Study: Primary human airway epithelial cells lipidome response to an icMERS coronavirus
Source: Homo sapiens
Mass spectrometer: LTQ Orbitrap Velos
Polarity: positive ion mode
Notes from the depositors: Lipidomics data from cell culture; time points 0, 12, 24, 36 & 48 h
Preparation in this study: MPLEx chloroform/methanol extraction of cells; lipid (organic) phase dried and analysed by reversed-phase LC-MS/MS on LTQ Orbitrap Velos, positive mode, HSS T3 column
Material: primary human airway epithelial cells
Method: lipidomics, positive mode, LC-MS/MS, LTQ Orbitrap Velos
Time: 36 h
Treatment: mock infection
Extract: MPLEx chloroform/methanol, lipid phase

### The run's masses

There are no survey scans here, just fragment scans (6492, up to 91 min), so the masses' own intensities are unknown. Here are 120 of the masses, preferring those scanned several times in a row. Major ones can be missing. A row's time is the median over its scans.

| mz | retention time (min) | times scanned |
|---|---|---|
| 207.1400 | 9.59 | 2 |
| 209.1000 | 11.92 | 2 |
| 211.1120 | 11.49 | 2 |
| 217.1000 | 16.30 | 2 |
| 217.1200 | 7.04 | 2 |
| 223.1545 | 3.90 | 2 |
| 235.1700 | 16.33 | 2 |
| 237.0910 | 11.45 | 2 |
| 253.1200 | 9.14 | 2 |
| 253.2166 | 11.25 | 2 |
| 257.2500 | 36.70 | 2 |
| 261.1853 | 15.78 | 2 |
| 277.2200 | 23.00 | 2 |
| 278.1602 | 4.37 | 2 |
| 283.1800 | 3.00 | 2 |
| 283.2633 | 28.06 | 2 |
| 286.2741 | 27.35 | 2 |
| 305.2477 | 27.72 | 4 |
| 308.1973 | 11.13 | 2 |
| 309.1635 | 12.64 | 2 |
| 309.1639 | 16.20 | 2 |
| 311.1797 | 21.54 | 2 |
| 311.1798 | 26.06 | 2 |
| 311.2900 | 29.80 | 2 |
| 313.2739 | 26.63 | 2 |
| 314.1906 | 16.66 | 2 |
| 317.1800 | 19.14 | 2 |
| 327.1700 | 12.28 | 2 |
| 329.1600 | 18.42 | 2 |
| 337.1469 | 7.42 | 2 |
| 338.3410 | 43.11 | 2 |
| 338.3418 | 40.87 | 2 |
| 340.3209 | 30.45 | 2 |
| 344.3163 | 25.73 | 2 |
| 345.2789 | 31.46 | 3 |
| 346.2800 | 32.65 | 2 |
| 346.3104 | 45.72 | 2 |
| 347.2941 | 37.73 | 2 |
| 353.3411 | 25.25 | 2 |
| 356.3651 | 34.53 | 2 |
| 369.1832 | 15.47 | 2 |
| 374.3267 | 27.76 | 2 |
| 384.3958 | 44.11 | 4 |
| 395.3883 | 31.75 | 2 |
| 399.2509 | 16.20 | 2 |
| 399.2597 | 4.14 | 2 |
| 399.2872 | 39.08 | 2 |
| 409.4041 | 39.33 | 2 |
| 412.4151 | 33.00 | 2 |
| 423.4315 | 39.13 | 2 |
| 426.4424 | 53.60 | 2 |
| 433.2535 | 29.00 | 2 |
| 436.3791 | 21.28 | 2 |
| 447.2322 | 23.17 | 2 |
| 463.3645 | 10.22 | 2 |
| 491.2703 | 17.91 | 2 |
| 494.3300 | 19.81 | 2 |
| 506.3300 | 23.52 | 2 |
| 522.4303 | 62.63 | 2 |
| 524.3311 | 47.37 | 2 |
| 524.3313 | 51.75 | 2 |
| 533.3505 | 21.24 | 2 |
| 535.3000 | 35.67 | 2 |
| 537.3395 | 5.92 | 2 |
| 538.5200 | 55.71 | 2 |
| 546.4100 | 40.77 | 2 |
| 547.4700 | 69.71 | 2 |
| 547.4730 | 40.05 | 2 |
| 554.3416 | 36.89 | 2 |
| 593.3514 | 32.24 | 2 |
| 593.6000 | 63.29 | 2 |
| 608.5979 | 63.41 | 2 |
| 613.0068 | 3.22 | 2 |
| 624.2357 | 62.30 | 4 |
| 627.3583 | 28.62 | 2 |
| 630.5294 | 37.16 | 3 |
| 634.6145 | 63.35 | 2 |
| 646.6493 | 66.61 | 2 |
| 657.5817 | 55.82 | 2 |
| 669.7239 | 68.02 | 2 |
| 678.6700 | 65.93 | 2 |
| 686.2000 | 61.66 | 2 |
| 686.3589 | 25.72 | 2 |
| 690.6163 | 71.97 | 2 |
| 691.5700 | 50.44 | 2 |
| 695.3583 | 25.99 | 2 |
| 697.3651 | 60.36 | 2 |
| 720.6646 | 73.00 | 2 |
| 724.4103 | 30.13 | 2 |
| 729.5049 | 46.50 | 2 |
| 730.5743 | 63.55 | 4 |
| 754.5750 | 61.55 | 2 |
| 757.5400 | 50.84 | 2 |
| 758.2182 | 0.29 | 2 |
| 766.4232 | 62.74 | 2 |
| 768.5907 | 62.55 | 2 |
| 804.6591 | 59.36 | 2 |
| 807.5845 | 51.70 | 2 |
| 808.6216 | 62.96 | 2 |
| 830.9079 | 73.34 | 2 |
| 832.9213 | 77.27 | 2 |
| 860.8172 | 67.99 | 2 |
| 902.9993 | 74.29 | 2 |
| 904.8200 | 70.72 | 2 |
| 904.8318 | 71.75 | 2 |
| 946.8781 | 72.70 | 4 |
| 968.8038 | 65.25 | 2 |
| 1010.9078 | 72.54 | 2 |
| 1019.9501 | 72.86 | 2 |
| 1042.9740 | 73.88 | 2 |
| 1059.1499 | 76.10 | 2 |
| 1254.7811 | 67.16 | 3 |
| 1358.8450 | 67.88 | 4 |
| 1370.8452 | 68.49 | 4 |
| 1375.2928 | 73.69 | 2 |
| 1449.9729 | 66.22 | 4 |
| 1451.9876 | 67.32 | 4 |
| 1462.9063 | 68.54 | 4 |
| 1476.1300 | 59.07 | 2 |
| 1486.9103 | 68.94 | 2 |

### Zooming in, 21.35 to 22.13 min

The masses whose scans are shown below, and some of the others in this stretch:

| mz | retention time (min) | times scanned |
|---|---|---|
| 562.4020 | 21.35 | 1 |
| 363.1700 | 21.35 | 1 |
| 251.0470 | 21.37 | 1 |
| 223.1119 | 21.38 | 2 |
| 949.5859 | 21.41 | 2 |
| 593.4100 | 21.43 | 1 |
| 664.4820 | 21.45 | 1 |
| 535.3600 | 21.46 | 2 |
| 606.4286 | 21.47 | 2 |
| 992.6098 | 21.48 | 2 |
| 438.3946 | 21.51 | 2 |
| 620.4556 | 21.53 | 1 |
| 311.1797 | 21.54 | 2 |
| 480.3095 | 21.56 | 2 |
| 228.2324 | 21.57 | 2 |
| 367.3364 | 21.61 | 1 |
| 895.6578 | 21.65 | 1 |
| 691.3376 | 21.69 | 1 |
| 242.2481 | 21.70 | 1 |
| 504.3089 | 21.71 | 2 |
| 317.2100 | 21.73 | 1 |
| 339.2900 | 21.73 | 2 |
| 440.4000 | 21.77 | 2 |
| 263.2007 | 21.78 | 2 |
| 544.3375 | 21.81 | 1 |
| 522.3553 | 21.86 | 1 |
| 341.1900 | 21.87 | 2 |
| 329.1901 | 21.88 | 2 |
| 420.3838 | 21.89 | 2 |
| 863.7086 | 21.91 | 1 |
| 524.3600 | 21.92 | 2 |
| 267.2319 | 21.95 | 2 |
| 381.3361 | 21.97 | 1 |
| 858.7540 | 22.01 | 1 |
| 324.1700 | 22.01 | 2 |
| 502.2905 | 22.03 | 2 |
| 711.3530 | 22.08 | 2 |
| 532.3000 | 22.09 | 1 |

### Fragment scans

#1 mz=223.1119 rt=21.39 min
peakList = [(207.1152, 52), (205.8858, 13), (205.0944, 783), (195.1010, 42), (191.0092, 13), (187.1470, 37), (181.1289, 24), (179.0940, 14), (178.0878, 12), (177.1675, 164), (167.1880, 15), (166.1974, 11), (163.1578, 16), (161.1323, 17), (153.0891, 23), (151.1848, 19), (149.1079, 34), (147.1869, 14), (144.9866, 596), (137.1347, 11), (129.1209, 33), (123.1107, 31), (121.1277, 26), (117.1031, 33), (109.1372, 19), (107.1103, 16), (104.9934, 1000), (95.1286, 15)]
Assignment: Ion formula C16H15O+; adduct and structure open. This scan alone may not settle the call. Much of the strong signal is not assigned to this ion.

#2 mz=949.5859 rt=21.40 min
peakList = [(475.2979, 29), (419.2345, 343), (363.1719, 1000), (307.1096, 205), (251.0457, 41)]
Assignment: Tentative composition C56H87O8P2+. Confidence 0.68.
Peaks: 251.0457 C5H17O7P2+ | 307.1096 C16H20O4P+

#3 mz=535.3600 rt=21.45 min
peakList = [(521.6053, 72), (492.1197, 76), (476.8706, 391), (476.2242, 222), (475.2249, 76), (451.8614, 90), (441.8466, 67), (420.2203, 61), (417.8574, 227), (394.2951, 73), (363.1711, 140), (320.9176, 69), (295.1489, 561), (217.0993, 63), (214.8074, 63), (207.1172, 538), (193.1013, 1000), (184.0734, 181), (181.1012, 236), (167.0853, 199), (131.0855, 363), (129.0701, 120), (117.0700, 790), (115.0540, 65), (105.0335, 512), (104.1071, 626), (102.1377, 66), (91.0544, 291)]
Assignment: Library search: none. Formula: undetermined. By mass alone: 131.0855 C10H11+, 129.0701 C10H9+, 117.0700 C9H9+, 115.0540 C9H7+, 104.1071 C5H14NO+, 91.0544 C7H7+. Possible markers: 104.1071 (choline), 91.0544 (benzyl or tropylium).

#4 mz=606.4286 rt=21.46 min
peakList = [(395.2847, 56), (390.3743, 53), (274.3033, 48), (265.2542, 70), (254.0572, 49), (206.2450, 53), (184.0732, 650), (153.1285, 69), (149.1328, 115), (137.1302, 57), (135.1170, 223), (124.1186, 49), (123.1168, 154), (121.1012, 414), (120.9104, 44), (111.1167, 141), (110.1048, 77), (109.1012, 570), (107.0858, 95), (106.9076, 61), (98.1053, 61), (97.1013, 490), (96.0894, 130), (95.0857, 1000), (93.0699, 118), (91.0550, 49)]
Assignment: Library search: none. Formula: undetermined. By mass alone: 149.1328 C11H17+, 135.1170 C10H15+, 123.1168 C9H15+, 121.1012 C9H13+, 111.1167 C8H15+, 109.1012 C8H13+, 107.0858 C8H11+, 97.1013 C7H13+, 95.0857 C7H11+, 93.0699 C7H9+.

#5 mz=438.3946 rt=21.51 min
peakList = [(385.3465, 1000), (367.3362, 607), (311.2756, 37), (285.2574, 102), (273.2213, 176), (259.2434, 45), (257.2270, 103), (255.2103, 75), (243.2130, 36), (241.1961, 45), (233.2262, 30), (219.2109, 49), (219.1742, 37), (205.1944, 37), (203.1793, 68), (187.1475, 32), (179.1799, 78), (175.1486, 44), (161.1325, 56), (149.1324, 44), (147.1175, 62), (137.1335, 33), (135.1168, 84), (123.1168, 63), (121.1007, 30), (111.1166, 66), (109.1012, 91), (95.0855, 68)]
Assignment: Ion C27H52NO3+, likely [M+NH4]+ of C27H48O3; structure open. Confidence 0.79. Class: Steroids and steroid derivatives.
Structure candidates for C27H48O3 [M+NH4]+, most likely first: 7% Cholestane-3,5,6-triol, CC(C)CCCC(C)C1CCC2C3CC(O)C4(O)CC(O)CCC4(C)C3CCC12C | 4% 5beta-Cholestane-3beta,7alpha,25-triol, CC(CCCC(C)(C)O)C1CCC2C3C(O)CC4CC(O)CCC4(C)C3CCC12C | 4% 5beta-cholestane-3alpha,7alpha,12alpha-triol, CC(C)CCCC(C)C1CCC2C3C(O)CC4CC(O)CCC4(C)C3CC(O)C12C | 85% not listed
Peaks: 95.0855 C7H11+ | 109.1012 C8H13+ | 111.1166 C8H15+ | 123.1168 C9H15+ | 135.1168 C10H15+ | 147.1175 C11H15+ | 149.1324 C11H17+ | 161.1325 C12H17+ | 175.1486 C13H19+ | 179.1799 C13H23+ | 203.1793 C15H23+ | 219.2109 C16H27+ | 367.3362 C27H43+ | 385.3465 C27H45O+ loss of 2 H2O + NH3

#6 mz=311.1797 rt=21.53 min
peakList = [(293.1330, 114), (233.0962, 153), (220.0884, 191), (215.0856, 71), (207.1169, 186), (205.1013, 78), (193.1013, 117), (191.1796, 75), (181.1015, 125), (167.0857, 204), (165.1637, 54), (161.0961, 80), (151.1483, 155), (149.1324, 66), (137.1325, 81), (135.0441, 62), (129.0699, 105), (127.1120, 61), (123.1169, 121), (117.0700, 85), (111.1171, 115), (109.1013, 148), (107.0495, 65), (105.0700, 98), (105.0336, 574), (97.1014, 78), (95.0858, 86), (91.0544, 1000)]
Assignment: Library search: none. Ranked ion formulas (unconfirmed): C21H24FO+, score 0.24. By mass alone: 165.1637 C12H21+, 151.1483 C11H19+, 149.1324 C11H17+, 137.1325 C10H17+, 129.0699 C10H9+, 127.1120 C8H15O+, 123.1169 C9H15+, 117.0700 C9H9+, 111.1171 C8H15+, 109.1013 C8H13+, 107.0495 C7H7O+, 105.0700 C8H9+, 97.1014 C7H13+, 95.0858 C7H11+, 91.0544 C7H7+. Possible markers: 91.0544 (benzyl or tropylium).

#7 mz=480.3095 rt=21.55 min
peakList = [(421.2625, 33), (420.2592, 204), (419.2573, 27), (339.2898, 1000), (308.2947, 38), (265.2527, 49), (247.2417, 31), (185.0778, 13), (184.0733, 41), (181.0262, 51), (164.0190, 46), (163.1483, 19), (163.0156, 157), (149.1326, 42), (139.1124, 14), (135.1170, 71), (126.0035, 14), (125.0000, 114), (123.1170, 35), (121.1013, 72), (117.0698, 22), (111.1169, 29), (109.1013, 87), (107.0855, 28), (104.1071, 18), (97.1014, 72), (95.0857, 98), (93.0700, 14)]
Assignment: [M+H]+ of LPE 18:1, C23H46NO7P (rule-based lipid annotation).
Peaks: 95.0857 C7H11+ | 97.1014 C7H13+ | 109.1013 C8H13+ | 121.1013 C9H13+ | 135.1170 C10H15+ | 149.1326 C11H17+ | 163.0156 C5H8O4P+ | 181.0262 C5H10O5P+ | 265.2527 C18H33O+ | 339.2898 C21H39O3+ loss of C2H8NO4P

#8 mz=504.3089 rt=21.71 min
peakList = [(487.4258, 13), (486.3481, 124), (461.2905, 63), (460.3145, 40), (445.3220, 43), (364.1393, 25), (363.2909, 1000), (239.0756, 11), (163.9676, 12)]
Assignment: Level 3: LPE 20:3 | C25H46NO7P | [M+H]+. Double-bond position and branching are not determined.
Peaks: 363.2909 C23H39O3+ loss of C2H8NO4P

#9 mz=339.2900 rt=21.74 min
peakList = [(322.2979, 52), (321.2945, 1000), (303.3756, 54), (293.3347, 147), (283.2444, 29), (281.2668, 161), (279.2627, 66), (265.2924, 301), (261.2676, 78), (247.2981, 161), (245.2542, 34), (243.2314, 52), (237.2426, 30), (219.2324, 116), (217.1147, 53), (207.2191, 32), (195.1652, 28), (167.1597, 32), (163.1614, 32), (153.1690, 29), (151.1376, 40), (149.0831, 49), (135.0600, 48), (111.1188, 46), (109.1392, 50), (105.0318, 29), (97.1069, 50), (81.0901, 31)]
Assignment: Ion formula C21H39O3+; adduct and structure open. This scan alone may not settle the call. Much of the strong signal is not assigned to this ion.

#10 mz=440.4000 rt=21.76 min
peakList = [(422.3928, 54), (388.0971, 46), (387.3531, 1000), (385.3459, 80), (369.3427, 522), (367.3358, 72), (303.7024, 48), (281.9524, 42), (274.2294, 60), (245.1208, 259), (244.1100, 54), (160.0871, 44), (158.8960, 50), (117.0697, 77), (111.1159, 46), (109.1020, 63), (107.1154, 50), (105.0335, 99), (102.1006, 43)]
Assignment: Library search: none. Formula: undetermined. By mass alone: 117.0697 C9H9+, 109.1020 C8H13+.

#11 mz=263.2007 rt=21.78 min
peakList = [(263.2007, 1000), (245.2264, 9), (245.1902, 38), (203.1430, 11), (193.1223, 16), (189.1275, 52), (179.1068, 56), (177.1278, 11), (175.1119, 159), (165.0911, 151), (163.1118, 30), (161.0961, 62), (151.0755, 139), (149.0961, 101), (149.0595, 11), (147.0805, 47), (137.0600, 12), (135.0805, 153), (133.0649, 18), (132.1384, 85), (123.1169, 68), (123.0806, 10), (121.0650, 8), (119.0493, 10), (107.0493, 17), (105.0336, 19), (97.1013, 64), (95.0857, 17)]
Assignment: Ion formula C17H27O2+; adduct and structure open. Confidence 0.99.
Peaks: 95.0857 C7H11+ loss of C10H16O2 | 97.1013 C7H13+ loss of C10H14O2 | 105.0336 C7H5O+ loss of C10H22O | 107.0493 C7H7O+ loss of C10H20O | 119.0493 C8H7O+ loss of C9H20O | 121.0650 C8H9O+ loss of C9H18O | 123.0806 C8H11O+ loss of C9H16O | 123.1169 C9H15+ loss of C8H12O2 | 133.0649 C9H9O+ loss of C8H18O | 135.0805 C9H11O+ loss of C8H16O | 137.0600 C8H9O2+ loss of C9H18 | 147.0805 C10H11O+ loss of C7H16O | 149.0595 C9H9O2+ loss of C8H18 | 149.0961 C10H13O+ loss of C7H14O | 151.0755 C9H11O2+ loss of C8H16 | 161.0961 C11H13O+ loss of C6H14O | 163.1118 C11H15O+ loss of C6H12O | 165.0911 C10H13O2+ loss of C7H14 | 175.1119 C12H15O+ loss of C5H12O | 177.1278 C12H17O+ loss of C5H10O | 179.1068 C11H15O2+ loss of C6H12 | 189.1275 C13H17O+ loss of C4H10O | 193.1223 C12H17O2+ loss of C5H10 | 203.1430 C14H19O+ loss of C3H8O | 245.1902 C17H25O+ loss of H2O | 263.2007 C17H27O2+ precursor

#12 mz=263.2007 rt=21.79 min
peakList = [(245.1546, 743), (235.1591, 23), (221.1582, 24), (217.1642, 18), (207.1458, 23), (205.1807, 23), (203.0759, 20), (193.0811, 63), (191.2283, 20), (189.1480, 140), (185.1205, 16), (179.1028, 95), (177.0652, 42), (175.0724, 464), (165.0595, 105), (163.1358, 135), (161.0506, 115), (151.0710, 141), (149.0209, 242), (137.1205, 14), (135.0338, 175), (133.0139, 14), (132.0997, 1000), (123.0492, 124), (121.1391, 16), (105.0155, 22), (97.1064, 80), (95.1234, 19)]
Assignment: Ion formula C17H27O2+; adduct and structure open. This scan alone may not settle the call. Much of the strong signal is not assigned to this ion.

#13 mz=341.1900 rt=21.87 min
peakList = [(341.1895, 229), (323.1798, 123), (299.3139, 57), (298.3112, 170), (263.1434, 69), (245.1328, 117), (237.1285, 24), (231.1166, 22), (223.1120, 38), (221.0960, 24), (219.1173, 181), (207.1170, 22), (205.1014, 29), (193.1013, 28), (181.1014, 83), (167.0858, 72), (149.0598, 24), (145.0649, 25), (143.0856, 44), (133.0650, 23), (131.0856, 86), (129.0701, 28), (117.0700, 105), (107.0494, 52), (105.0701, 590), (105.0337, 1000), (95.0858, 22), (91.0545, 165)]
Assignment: Tentative composition C25H25O+. Confidence 0.78.
Peaks: 91.0545 C7H7+ | 105.0337 C7H5O+ | 105.0701 C8H9+ | 107.0494 C7H7O+ | 117.0700 C9H9+ | 131.0856 C10H11+ | 143.0856 C11H11+ loss of C14H14O | 167.0858 C13H11+ loss of C12H14O | 181.1014 C14H13+ loss of C11H12O | 219.1173 C17H15+ loss of C8H10O | 245.1328 C19H17+ loss of C6H8O | 263.1434 C19H19O+ loss of C6H6 | 323.1798 C25H23+ loss of H2O | 341.1895 C25H25O+ precursor

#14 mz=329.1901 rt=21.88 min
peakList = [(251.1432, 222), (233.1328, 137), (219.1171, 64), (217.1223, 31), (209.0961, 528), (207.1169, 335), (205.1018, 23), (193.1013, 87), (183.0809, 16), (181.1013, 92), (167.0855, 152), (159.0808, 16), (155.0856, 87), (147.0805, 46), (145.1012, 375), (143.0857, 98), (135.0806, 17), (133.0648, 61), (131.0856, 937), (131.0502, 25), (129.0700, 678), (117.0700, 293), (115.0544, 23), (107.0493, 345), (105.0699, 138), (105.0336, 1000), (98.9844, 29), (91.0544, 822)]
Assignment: Ion C24H25O+, likely [M+H]+ of C24H24O; structure open. Confidence 0.94.
Peaks: 91.0544 C7H7+ | 105.0336 C7H5O+ | 105.0699 C8H9+ | 107.0493 C7H7O+ | 117.0700 C9H9+ | 129.0700 C10H9+ | 131.0856 C10H11+ loss of C14H14O | 133.0648 C9H9O+ loss of C15H16 | 143.0857 C11H11+ loss of C13H14O | 145.1012 C11H13+ loss of C13H12O | 147.0805 C10H11O+ loss of C14H14 | 155.0856 C12H11+ loss of C12H14O | 167.0855 C13H11+ loss of C11H14O | 181.1013 C14H13+ loss of C10H12O | 193.1013 C15H13+ loss of C9H12O | 207.1169 C16H15+ loss of C8H10O | 209.0961 C15H13O+ loss of C9H12 | 219.1171 C17H15+ loss of C7H10O | 233.1328 C18H17+ loss of C6H8O | 251.1432 C18H19O+ loss of C6H6

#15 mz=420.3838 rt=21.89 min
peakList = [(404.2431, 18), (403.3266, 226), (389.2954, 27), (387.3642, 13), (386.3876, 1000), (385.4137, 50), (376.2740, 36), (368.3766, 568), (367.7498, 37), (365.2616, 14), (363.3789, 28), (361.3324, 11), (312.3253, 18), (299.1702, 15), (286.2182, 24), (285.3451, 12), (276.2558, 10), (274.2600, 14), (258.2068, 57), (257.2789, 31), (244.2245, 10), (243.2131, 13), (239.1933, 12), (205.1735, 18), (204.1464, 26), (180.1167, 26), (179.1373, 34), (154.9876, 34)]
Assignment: Tentative composition C27H50NO2+. This scan alone may not settle the call. Much of the strong signal is not assigned to this ion.

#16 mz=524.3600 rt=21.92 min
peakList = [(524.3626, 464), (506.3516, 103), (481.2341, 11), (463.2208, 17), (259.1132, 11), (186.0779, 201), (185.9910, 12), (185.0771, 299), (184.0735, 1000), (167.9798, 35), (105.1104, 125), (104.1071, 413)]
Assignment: Tentative composition C26H53NO7P+. What was isolated is the M+2 isotope of that ion. Confidence 0.72.

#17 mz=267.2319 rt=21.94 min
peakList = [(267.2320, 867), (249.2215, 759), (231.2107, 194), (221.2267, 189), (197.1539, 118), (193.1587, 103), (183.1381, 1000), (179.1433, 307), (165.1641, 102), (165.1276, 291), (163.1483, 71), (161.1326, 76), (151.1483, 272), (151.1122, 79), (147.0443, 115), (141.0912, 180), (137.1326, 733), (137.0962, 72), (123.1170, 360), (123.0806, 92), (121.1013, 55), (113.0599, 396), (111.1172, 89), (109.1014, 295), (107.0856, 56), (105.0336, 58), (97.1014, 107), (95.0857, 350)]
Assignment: Ion C17H31O2+, likely [M+H]+ of C17H30O2; structure open. Confidence 0.75.
Structure candidates for C17H30O2 [M+H]+, most likely first: 22% 4-dodecyl-2-methyl-2H-furan-5-one, CCCCCCCCCCCCC1=CC(C)OC1=O | 7% Capensifuranone, CCCC(C)CC(C)CC(C)C1OC(=O)C(C)=C1C | 6% 2-heptyl-4-hexyl-2H-furan-5-one, CCCCCCCC1C=C(CCCCCC)C(=O)O1 | 65% not listed
Peaks: 95.0857 C7H11+ loss of C10H20O2 | 97.1014 C7H13+ loss of C10H18O2 | 107.0856 C8H11+ loss of C9H20O2 | 109.1014 C8H13+ loss of C9H18O2 | 111.1172 C8H15+ loss of C9H16O2 | 113.0599 C6H9O2+ loss of C11H22 | 121.1013 C9H13+ loss of C8H18O2 | 123.0806 C8H11O+ loss of C9H20O | 123.1170 C9H15+ loss of C8H16O2 | 137.0962 C9H13O+ loss of C8H18O | 137.1326 C10H17+ loss of C7H14O2 | 141.0912 C8H13O2+ loss of C9H18 | 151.1122 C10H15O+ loss of C7H16O | 151.1483 C11H19+ loss of C6H12O2 | 163.1483 C12H19+ loss of C5H12O2 | 165.1276 C11H17O+ loss of C6H14O | 165.1641 C12H21+ loss of C5H10O2 | 179.1433 C12H19O+ loss of C5H12O | 183.1381 C11H19O2+ loss of C6H12 | 193.1587 C13H21O+ loss of C4H10O | 197.1539 C12H21O2+ loss of C5H10 | 221.2267 C16H29+ loss of CH2O2 | 231.2107 C17H27+ loss of 2 H2O | 249.2215 C17H29O+ loss of H2O | 267.2320 C17H31O2+ precursor

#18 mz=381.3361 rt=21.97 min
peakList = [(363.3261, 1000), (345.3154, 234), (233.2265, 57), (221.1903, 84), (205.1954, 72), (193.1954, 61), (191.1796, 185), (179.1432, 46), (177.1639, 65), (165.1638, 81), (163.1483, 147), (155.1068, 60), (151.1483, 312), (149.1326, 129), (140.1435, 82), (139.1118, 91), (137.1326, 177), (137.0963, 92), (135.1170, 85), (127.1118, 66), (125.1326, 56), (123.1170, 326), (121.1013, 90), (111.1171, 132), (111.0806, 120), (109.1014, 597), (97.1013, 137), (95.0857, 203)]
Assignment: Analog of FA 22:1; mass difference +42.0106, +C2H2O. Formula C24H44O3, [M+H]+. The link is tentative.
Peaks: 95.0857 C7H11+ | 97.1013 C7H13+ | 109.1014 C8H13+ | 111.0806 C7H11O+ | 111.1171 C8H15+ | 121.1013 C9H13+ | 123.1170 C9H15+ | 125.1326 C9H17+ | 127.1118 C8H15O+ | 135.1170 C10H15+ | 137.0963 C9H13O+ | 137.1326 C10H17+ | 139.1118 C9H15O+ | 149.1326 C11H17+ | 151.1483 C11H19+ | 155.1068 C9H15O2+ | 163.1483 C12H19+ | 165.1638 C12H21+ | 177.1639 C13H21+ | 179.1432 C12H19O+ | 191.1796 C14H23+ loss of C10H22O3 | 205.1954 C15H25+ loss of C9H20O3 | 221.1903 C15H25O+ loss of C9H20O2 | 233.2265 C17H29+ loss of C7H16O3 | 345.3154 C24H41O+ loss of 2 H2O | 363.3261 C24H43O2+ loss of H2O

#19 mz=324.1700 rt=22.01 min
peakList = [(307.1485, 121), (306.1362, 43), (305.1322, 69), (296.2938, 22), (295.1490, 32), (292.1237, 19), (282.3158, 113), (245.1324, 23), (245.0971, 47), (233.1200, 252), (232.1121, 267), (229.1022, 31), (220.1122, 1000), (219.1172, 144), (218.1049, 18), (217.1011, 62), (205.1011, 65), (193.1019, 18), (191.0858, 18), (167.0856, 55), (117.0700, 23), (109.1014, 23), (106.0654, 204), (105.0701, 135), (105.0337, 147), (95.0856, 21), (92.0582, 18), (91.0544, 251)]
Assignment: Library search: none. Ranked ion formulas (unconfirmed): C19H22N3O2+, score 0.65. The first would be C19H21N3O2 as [M+H]+. Under C19H22N3O2+: peaks explained: 245.0971 C18H13O+, 232.1121 C17H14N+, 220.1122 C16H14N+, 219.1172 C17H15+, 217.1011 C17H13+, 205.1011 C16H13+, 167.0856 C13H11+, 106.0654 C7H8N+, 105.0701 C8H9+, 105.0337 C7H5O+, 91.0544 C7H7+.

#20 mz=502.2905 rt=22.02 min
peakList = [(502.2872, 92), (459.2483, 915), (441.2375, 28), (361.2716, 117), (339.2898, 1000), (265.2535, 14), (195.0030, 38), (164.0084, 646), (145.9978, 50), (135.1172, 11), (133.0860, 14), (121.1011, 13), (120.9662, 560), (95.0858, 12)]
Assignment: Level 3: C23H46NO7P | [M+Na]+ | LPE 18:1 or isomer.
Peaks: 145.9978 C2H6NNaO3P+ | 164.0084 C2H8NNaO4P+ | 195.0030 C3H9NaO6P+ | 339.2898 C21H39O3+ loss of C2H7NNaO4P | 361.2716 C21H38NaO3+ loss of C2H8NO4P | 441.2375 C21H39NaO6P+ loss of C2H7NO | 459.2483 C21H41NaO7P+ loss of C2H5N | 502.2872 C23H46NNaO7P+ precursor

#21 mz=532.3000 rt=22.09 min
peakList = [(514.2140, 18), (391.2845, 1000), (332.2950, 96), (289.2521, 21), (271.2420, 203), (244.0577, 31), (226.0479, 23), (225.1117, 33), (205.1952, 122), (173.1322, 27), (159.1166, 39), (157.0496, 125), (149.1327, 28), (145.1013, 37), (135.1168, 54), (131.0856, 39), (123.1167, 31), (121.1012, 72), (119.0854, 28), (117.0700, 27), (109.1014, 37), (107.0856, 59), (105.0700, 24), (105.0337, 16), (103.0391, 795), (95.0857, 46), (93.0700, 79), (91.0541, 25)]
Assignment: Tentative composition C26H47NO8P+. Confidence 0.83. Class: Glycerophospholipids.
Peaks: 93.0700 C7H9+ | 95.0857 C7H11+ | 103.0391 C4H7O3+ | 107.0856 C8H11+ | 121.1012 C9H13+ | 135.1168 C10H15+ | 157.0496 C7H9O4+ | 205.1952 C15H25+ | 271.2420 C20H31+ | 332.2950 C22H38NO+ | 391.2845 C24H39O4+ loss of C2H8NO4P

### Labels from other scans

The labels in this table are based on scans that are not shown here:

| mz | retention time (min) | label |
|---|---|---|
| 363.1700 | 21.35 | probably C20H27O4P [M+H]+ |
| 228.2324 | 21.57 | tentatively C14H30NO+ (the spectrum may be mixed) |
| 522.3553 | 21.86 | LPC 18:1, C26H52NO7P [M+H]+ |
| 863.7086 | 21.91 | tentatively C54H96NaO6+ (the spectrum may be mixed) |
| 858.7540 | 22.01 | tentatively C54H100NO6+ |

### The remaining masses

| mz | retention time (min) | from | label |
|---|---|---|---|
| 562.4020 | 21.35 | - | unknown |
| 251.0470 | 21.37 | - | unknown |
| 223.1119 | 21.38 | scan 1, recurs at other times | probably C16H15O+ (the spectrum may be mixed) (perhaps background, or a peak's tail) |
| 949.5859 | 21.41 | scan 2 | tentatively C56H87O8P2+ |
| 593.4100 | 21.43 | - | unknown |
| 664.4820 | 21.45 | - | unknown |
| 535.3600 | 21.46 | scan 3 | unknown |
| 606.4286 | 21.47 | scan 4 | unknown |
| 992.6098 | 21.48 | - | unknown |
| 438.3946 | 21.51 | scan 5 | probably C27H48O3 [M+NH4]+ |
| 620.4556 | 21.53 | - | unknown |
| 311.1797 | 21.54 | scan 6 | unknown |
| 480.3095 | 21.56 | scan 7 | LPE 18:1, C23H46NO7P [M+H]+ |
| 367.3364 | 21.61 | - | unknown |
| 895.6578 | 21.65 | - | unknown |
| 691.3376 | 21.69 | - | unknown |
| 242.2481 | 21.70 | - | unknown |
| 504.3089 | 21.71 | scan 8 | LPE 20:3, C25H46NO7P [M+H]+ |
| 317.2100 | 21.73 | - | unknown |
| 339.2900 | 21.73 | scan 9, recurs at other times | probably C21H39O3+ (the spectrum may be mixed) (perhaps background, or a peak's tail) |
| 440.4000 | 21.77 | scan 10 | unknown |
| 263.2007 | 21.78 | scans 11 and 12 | C17H27O2+ |
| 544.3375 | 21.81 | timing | probably [M+Na]+ of the molecule that gives 522.3553 (LPC 18:1) |
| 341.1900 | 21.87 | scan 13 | tentatively C25H25O+ |
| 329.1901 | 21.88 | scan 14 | probably C24H24O [M+H]+ |
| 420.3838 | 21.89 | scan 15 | tentatively C27H50NO2+ (the spectrum may be mixed) |
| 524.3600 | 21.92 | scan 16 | perhaps an isotope peak of C26H53NO7P+ |
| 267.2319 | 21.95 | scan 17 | probably C17H30O2 [M+H]+ |
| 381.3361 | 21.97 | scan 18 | probably C24H44O3 [M+H]+ |
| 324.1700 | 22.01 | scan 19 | unknown |
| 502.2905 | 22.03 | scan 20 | tentatively LPE 18:1 or an isomer, C23H46NO7P [M+Na]+ |
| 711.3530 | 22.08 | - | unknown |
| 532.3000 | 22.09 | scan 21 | tentatively C26H47NO8P+ |

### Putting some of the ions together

- At 21.86 min, 2 masses probably come from one molecule, LPC 18:1 (C26H52NO7P): 522.3553 [M+H]+ and 544.3375 [M+Na]+.